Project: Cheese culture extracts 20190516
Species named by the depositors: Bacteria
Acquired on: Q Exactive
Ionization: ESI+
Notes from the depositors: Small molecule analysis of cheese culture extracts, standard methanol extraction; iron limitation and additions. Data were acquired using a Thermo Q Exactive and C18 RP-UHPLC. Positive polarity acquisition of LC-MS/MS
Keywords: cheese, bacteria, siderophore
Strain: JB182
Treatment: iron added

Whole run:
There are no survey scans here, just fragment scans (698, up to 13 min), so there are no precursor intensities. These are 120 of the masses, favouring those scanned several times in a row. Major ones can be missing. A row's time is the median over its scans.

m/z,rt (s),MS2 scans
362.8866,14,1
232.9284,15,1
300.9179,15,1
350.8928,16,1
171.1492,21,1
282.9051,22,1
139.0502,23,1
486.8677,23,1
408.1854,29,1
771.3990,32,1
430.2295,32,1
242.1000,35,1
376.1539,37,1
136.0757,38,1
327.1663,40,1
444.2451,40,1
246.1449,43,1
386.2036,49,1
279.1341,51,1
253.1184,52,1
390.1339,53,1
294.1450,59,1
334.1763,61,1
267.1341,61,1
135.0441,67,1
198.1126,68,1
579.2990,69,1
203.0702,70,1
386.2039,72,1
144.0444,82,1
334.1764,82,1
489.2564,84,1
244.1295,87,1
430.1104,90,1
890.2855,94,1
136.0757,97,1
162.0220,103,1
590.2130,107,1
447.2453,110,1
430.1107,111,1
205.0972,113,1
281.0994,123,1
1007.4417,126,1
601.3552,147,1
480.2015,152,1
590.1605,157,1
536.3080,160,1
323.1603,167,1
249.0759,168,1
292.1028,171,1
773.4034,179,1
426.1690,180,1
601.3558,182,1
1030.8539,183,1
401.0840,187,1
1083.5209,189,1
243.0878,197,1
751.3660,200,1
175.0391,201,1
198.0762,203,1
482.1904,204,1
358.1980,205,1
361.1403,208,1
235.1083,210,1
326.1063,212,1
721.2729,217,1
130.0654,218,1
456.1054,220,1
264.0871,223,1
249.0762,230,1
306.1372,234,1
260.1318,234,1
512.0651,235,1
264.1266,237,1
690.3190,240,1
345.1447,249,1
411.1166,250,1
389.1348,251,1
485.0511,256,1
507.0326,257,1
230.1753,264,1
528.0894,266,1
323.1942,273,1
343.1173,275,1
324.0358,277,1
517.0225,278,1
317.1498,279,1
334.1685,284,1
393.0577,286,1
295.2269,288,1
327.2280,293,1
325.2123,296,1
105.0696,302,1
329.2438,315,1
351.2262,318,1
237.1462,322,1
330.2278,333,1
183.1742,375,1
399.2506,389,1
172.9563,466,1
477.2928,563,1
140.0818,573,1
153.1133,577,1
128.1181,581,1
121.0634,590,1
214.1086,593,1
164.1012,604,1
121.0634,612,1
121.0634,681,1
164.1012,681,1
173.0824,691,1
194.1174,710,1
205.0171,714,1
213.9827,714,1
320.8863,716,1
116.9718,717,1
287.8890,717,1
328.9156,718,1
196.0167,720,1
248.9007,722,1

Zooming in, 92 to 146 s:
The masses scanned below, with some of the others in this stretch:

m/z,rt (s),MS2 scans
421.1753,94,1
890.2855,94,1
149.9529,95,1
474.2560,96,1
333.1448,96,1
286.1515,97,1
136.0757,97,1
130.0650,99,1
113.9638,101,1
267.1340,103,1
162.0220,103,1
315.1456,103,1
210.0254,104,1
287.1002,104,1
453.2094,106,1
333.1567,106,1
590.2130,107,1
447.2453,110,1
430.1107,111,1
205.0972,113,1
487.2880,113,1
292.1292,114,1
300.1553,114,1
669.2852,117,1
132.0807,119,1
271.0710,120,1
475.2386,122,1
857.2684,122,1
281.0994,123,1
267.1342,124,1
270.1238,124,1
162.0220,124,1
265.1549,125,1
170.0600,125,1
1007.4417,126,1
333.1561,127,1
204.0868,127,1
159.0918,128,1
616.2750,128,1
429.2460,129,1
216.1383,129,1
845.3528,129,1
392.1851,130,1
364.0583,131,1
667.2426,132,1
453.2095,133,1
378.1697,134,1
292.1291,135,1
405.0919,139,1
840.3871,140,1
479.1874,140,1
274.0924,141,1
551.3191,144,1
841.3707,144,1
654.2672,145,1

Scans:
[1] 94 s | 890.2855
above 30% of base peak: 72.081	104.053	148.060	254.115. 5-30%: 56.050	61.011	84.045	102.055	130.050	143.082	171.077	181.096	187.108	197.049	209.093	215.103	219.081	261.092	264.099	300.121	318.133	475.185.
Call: Low-mass fragments fit 171.077 C7H11N2O3+, 148.060 C5H10NO4+, 143.082 C6H11N2O2+, 102.055 C4H8NO2+, 72.081 C4H10N+.

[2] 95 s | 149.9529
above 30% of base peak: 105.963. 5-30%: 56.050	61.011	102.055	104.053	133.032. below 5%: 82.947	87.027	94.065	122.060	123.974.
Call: Precursor loses CO2 to 105.963.

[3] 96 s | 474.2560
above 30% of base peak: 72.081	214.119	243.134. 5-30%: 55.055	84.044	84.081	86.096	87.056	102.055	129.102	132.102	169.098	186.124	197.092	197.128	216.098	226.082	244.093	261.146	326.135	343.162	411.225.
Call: Fragment formulas: 243.134 C11H19N2O4+, 72.081 C4H10N+. C20H36N5O8+; most likely C20H35N5O8 as [M+H]+. No structure assigned. (p = 0.97).
Candidates for C20H35N5O8 [M+H]+, with the chance of each:
  CC(C)CC(NC(=O)C(CCC(=O)O)NC(=O)C(CC(N)=O)NC(=O)C(N)C(C)C)C(=O)O (in silico): 0.10
  CCC(C)C(NC(=O)C(CCC(=O)O)NC(=O)C(CC(N)=O)NC(=O)C(N)C(C)C)C(=O)O (in silico): 0.05
  none of these: 0.85

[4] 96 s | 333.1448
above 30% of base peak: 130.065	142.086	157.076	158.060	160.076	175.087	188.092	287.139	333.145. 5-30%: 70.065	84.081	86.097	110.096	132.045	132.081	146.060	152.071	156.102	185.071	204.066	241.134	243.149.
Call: C17H21N2O5+; most likely C17H20N2O5 as [M+H]+. No structure assigned. (p = 0.77).
Candidates for C17H20N2O5 [M+H]+, with the chance of each:
  CC(C)CC1(C(=O)O)NC(C(=O)O)CC12C(=O)Nc1ccccc12 (in silico): 0.12
  none of these: 0.88

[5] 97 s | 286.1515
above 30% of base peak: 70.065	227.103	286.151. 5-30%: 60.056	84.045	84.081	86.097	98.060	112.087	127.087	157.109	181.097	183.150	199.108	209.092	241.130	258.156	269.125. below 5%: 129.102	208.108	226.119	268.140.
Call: Fragment formulas: 258.156 C10H20N5O3+, 227.103 C10H15N2O4+, 181.097 C9H13N2O2+, 70.065 C4H8N+. Ion formula C11H20N5O4+; adduct and structure open. (p = 0.97).
Candidates for C11H19N5O4 [M+H]+, with the chance of each:
  cyclo(L-arginyl-glutamyl), N=C(N)NCCCC1NC(=O)C(CCC(=O)O)NC1=O: 0.34
  NC(N)=NCCCC(NC(=O)C1CCC(=O)N1)C(=O)O: 0.04
  CC1OC(=O)C(CCCNC(=N)N)NC(=O)CNC1=O (in silico): 0.03
  none of these: 0.59

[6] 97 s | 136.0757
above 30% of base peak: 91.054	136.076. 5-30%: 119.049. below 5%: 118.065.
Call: Assigned ions: 119.049 C8H7O+, 91.054 C7H7+. Ion formula C8H10NO+; adduct and structure open. (p = 1.00)

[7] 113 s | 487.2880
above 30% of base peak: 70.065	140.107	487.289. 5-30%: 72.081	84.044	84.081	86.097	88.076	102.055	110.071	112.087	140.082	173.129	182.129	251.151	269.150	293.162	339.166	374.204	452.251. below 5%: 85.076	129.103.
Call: Low-mass fragments fit 173.129 C8H17N2O2+, 140.107 C8H14NO+, 112.087 C5H10N3+, 110.071 C5H8N3+, 70.065 C4H8N+. Possible markers: 70.065 (proline immonium). Tentative formulas, best first: C21H39N6O7+ 0.26.

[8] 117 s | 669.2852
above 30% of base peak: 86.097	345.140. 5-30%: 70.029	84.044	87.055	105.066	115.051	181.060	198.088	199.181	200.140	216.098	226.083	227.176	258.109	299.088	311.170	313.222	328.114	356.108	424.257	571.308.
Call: Precursor loses H3PO4 to 571.308. [M+H]+ of C25H45N6O13P; a weak lead is Alphostatin, CCC(C)C(N)C(=O)NC(C(=O)NC(COP(=O)(O)O)C(=O)NC(CCC(N)=O)C(=O)NC(CCC(=O)O)C(=O)O)C(C)CC or something close to it. (p = 0.50).
Candidates for C25H45N6O13P [M+H]+, with the chance of each:
  Alphostatin, CCC(C)C(N)C(=O)NC(C(=O)NC(COP(=O)(O)O)C(=O)NC(CCC(N)=O)C(=O)NC(CCC(=O)O)C(=O)O)C(C)CC: 0.28
  CCC(C)C(N)C(=O)NC(C(=O)OC(=O)C(CCC(=O)OP(=O)(O)O)NC(=O)C(CCC(N)=O)NC(=O)C(N)CO)C(C)CC: 0.21
  none of these: 0.51

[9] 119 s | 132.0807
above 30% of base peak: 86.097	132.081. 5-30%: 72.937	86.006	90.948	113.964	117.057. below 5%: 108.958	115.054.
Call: Ion formula probably C9H10N+. Some main peaks are unassigned, so the spectrum may be mixed.

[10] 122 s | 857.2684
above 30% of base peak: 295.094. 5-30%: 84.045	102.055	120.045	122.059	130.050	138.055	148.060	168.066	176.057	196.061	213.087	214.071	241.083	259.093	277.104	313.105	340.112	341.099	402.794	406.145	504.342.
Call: Low-mass fragments fit 168.066 C8H10NO3+, 138.055 C7H8NO2+, 130.050 C5H8NO3+, 102.055 C4H8NO2+, 84.045 C4H6NO+. Possible markers: 84.045 (glutamate or glutamine fragment).

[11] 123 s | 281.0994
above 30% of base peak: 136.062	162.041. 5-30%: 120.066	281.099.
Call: Assigned product ions: 162.041 C6H4N5O+, 136.062 C5H6N5+, 120.066 C4H10NO3+. [M+H]+ of C10H12N6O4; best candidate, uncertain: 3-hydroxy-2-(7H-purin-6-ylcarbamoylamino)butanoic acid, CC(O)C(NC(=O)Nc1ncnc2nc[nH]c12)C(=O)O. (p = 0.66).
Candidates for C10H12N6O4 [M+H]+, with the chance of each:
  3-hydroxy-2-(7H-purin-6-ylcarbamoylamino)butanoic acid, CC(O)C(NC(=O)Nc1ncnc2nc[nH]c12)C(=O)O: 0.66
  none of these: 0.34

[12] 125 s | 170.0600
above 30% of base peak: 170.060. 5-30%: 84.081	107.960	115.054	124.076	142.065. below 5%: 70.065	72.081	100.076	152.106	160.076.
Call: Precursor loses CO to 142.065. Ion formula C11H8NO+; adduct and structure open.

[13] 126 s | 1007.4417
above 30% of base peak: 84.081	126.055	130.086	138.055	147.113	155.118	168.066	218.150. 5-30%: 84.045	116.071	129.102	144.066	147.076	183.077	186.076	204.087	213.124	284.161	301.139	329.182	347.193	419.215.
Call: Low-mass fragments fit 155.118 C8H15N2O+, 147.113 C6H15N2O2+, 138.055 C7H8NO2+, 130.086 C6H12NO2+, 84.081 C5H10N+. Possible markers: 84.081 (lysine or pipecolate immonium).

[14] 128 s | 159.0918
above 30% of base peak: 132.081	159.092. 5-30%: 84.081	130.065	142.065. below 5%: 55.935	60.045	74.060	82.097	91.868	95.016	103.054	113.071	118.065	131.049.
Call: Precursor loses NH3 to 142.065, HCN to 132.081. C10H11N2+; most likely C10H10N2 as [M+H]+. No structure assigned. (p = 0.78)

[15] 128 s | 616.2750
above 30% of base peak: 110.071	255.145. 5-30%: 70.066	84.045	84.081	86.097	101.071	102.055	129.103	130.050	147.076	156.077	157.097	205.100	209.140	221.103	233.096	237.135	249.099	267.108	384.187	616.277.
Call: Low-mass fragments fit 157.097 C7H13N2O2+, 110.071 C5H8N3+, 84.081 C5H10N+, 84.045 C4H6NO+, 70.066 C4H8N+. Possible markers: 110.071 (histidine immonium), 84.081 (lysine or pipecolate immonium), 84.045 (glutamate or glutamine fragment).

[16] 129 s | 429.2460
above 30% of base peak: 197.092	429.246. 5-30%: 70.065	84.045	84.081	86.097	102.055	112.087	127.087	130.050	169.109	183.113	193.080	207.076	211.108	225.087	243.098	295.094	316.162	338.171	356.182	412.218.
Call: Assigned ions: 316.162 C12H22N5O5+, 225.087 C10H13N2O4+, 197.092 C9H13N2O3+, 86.097 C5H12N+, 84.045 C4H6NO+, 70.065 C4H8N+. Ion formula probably C18H33N6O6+. (p = 0.72)

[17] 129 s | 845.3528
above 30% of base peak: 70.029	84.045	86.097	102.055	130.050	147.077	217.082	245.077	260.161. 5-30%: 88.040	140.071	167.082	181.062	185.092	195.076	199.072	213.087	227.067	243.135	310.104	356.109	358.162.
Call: Low-mass fragments fit 147.077 C5H11N2O3+, 130.050 C5H8NO3+, 102.055 C4H8NO2+, 86.097 C5H12N+, 84.045 C4H6NO+. Possible markers: 86.097 (leucine or isoleucine immonium), 84.045 (glutamate or glutamine fragment).

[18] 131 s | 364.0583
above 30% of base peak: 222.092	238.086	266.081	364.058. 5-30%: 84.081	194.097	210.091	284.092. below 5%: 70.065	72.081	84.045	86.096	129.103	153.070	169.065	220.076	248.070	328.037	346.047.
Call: Precursor loses HPO3 to 284.092, H3PO4 to 266.081. Low-mass fragments fit 84.081 C5H10N+. Tentative formulas, best first: C16H15NO7P+ 0.48; C17H15ClNO6+ 0.15.

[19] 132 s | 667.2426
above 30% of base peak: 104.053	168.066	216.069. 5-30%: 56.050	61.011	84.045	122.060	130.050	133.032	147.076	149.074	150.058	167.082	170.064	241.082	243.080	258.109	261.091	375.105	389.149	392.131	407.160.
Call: Fragment formulas: 216.069 C9H14NO3S+, 104.053 C4H10NS+. Ion formula probably C25H43N6O11S2+. (p = 0.59)

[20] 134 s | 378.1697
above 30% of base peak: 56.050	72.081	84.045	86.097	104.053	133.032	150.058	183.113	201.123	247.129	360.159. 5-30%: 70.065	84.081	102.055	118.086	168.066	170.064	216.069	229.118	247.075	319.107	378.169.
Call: Precursor loses H2O to 360.159. Assigned ions: 183.113 C9H15N2O2+, 150.058 C5H12NO2S+, 104.053 C4H10NS+. [M+H]+ of C15H27N3O6S; a weak lead is Glu-Val-Met, CSCCC(NC(=O)C(NC(=O)C(N)CCC(=O)O)C(C)C)C(=O)O or something close to it. (p = 0.50)

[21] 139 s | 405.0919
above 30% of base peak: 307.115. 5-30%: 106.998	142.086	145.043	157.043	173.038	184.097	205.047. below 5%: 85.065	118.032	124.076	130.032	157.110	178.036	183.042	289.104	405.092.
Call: Precursor loses H3PO4 to 307.115. Fragment formulas: 307.115 C12H23N2O3S2+, 157.043 C6H9N2OS+, 145.043 C5H9N2OS+. [M+H]+ of C12H25N2O7PS2, probably CSSCCNC(=O)CCNC(=O)C(O)C(C)(C)COP(=O)(O)O. (p = 0.74).
Candidates for C12H25N2O7PS2 [M+H]+, with the chance of each:
  CSSCCNC(=O)CCNC(=O)C(O)C(C)(C)COP(=O)(O)O: 0.74
  none of these: 0.26

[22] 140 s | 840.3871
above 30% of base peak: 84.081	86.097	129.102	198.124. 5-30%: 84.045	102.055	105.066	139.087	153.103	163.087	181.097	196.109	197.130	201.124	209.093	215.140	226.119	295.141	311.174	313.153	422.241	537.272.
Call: Low-mass fragments fit 129.102 C6H13N2O+, 105.066 C3H9N2O2+, 102.055 C4H8NO2+, 86.097 C5H12N+, 84.081 C5H10N+. Possible markers: 86.097 (leucine or isoleucine immonium), 84.081 (lysine or pipecolate immonium).

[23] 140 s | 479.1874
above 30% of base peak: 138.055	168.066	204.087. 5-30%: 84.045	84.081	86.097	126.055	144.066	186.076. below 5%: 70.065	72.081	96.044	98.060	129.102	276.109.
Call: [M+H-H2O]+ of C19H32N2O13; probably (NAG)(NAM)-None, CC(=O)NC1C(OC2C(CO)OC(O)C(NC(C)=O)C2OC(C)C(=O)O)OC(CO)C(O)C1O or a near isomer. (p = 0.82).
Candidates, with the chance of each:
  (NAG)(NAM)-None, CC(=O)NC1C(OC2C(CO)OC(O)C(NC(C)=O)C2OC(C)C(=O)O)OC(CO)C(O)C1O as [M+H-H2O]+: 0.48
  (NAG)(anNAM)-None, CC(=O)NC1C(OC2C3COC(O3)C(NC(C)=O)C2OC(C)C(=O)O)OC(CO)C(O)C1O as [M+H]+: 0.07
  beta-MurNAc-(1->4)-GlcpNAc, CC(=O)NC1C(O)OC(CO)C(OC2OC(CO)C(O)C(OC(C)C(=O)O)C2NC(C)=O)C1O as [M+H-H2O]+: 0.07
  CC(=O)NC1C(OC(=O)C(C)OC2C(O)C(CO)OC(O)C2NC(C)=O)OC(CO)C(O)C1O as [M+H-H2O]+: 0.03
  none of these: 0.35

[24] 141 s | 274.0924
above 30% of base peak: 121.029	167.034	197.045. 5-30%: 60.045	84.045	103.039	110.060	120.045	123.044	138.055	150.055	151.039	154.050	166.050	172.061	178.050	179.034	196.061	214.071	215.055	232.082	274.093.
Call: Putatively N-acetylneuraminate (C11H19NO9, [M+H-2H2O]+): CC(=O)NC1C(O)CC(O)(C(=O)O)OC1C(O)C(O)CO

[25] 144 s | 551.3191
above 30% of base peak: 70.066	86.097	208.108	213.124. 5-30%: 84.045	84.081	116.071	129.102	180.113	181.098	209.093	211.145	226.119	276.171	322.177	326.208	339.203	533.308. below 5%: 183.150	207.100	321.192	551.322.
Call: C26H43N6O7+; most likely C26H42N6O7 as [M+H]+. No structure assigned. (p = 0.99).
Candidates for C26H42N6O7 [M+H]+, with the chance of each:
  CC(C)CC(NC(=O)C1CCCN1C(=O)C(N)CCC(N)=O)C(=O)N1CCCC1C(=O)N1CCCC1C(=O)O (in silico): 0.08
  CCC(C)C(NC(=O)C(CCC(N)=O)NC(=O)C1CCCN1)C(=O)N1CCCC1C(=O)N1CCCC1C(=O)O (in silico): 0.03
  CCC(C)C(NC(=O)C1CCCN1C(=O)C(N)CCC(N)=O)C(=O)N1CCCC1C(=O)N1CCCC1C(=O)O (in silico): 0.03
  none of these: 0.86

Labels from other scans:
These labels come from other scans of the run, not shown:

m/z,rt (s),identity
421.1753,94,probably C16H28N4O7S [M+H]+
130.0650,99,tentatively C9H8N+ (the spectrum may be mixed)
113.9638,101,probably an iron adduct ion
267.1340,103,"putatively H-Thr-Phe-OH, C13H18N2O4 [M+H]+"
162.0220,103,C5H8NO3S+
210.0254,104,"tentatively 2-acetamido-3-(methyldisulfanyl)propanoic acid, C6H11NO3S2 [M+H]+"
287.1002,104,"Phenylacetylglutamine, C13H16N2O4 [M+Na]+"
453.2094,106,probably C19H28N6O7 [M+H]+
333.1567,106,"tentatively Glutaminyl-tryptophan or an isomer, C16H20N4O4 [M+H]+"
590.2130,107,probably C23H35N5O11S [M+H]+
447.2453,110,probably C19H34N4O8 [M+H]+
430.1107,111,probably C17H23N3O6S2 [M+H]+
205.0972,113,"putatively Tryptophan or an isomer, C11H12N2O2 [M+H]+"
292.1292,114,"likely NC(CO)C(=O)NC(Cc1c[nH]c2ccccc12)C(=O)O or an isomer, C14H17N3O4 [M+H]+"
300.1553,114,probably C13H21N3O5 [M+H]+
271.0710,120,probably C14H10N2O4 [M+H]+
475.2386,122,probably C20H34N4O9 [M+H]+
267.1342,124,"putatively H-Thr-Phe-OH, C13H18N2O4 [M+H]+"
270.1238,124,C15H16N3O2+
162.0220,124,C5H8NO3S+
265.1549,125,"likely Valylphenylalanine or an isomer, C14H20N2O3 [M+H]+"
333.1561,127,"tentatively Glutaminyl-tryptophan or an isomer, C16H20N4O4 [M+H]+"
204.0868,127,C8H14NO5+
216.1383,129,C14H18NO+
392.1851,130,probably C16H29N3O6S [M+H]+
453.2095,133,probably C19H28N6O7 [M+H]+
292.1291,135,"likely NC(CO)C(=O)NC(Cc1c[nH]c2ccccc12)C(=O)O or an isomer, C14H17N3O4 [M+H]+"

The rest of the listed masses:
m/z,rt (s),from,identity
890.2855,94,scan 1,unknown
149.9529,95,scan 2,unknown
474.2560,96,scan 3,probably C20H35N5O8 [M+H]+
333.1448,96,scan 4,probably C17H20N2O5 [M+H]+
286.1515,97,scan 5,C11H20N5O4+
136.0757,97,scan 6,C8H10NO+
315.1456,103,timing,probably [M+H-H2O]+ of the molecule that gives 333.1567 (tentatively Glutaminyl-tryptophan or an isomer)
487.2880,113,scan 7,unknown
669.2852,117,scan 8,"tentatively Alphostatin or an isomer, C25H45N6O13P [M+H]+"
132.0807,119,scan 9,tentatively C9H10N+ (the spectrum may be mixed)
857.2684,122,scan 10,unknown
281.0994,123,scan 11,"tentatively 3-hydroxy-2-(7H-purin-6-ylcarbamoylamino)butanoic acid, C10H12N6O4 [M+H]+"
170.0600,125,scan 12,probably C11H8NO+
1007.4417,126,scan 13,unknown
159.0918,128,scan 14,probably C10H10N2 [M+H]+
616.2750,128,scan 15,unknown
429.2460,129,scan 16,tentatively C18H33N6O6+
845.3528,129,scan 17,unknown
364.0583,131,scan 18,unknown
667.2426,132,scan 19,tentatively C25H43N6O11S2+
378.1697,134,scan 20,"tentatively Glu-Val-Met or an isomer, C15H27N3O6S [M+H]+"
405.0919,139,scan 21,"likely CSSCCNC(=O)CCNC(=O)C(O)C(C)(C)COP(=O)(O)O, C12H25N2O7PS2 [M+H]+"
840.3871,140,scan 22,unknown
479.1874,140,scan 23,"likely (NAG)(NAM)-None or an isomer, C19H32N2O13 [M+H-H2O]+"
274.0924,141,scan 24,"putatively N-acetylneuraminate, C11H19NO9 [M+H-2H2O]+"
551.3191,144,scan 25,probably C26H42N6O7 [M+H]+
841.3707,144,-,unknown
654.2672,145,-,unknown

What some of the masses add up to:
- At 106 s, 2 masses probably come from one molecule, tentatively Glutaminyl-tryptophan or an isomer (C16H20N4O4): 333.1567 [M+H]+ and 315.1456 [M+H-H2O]+.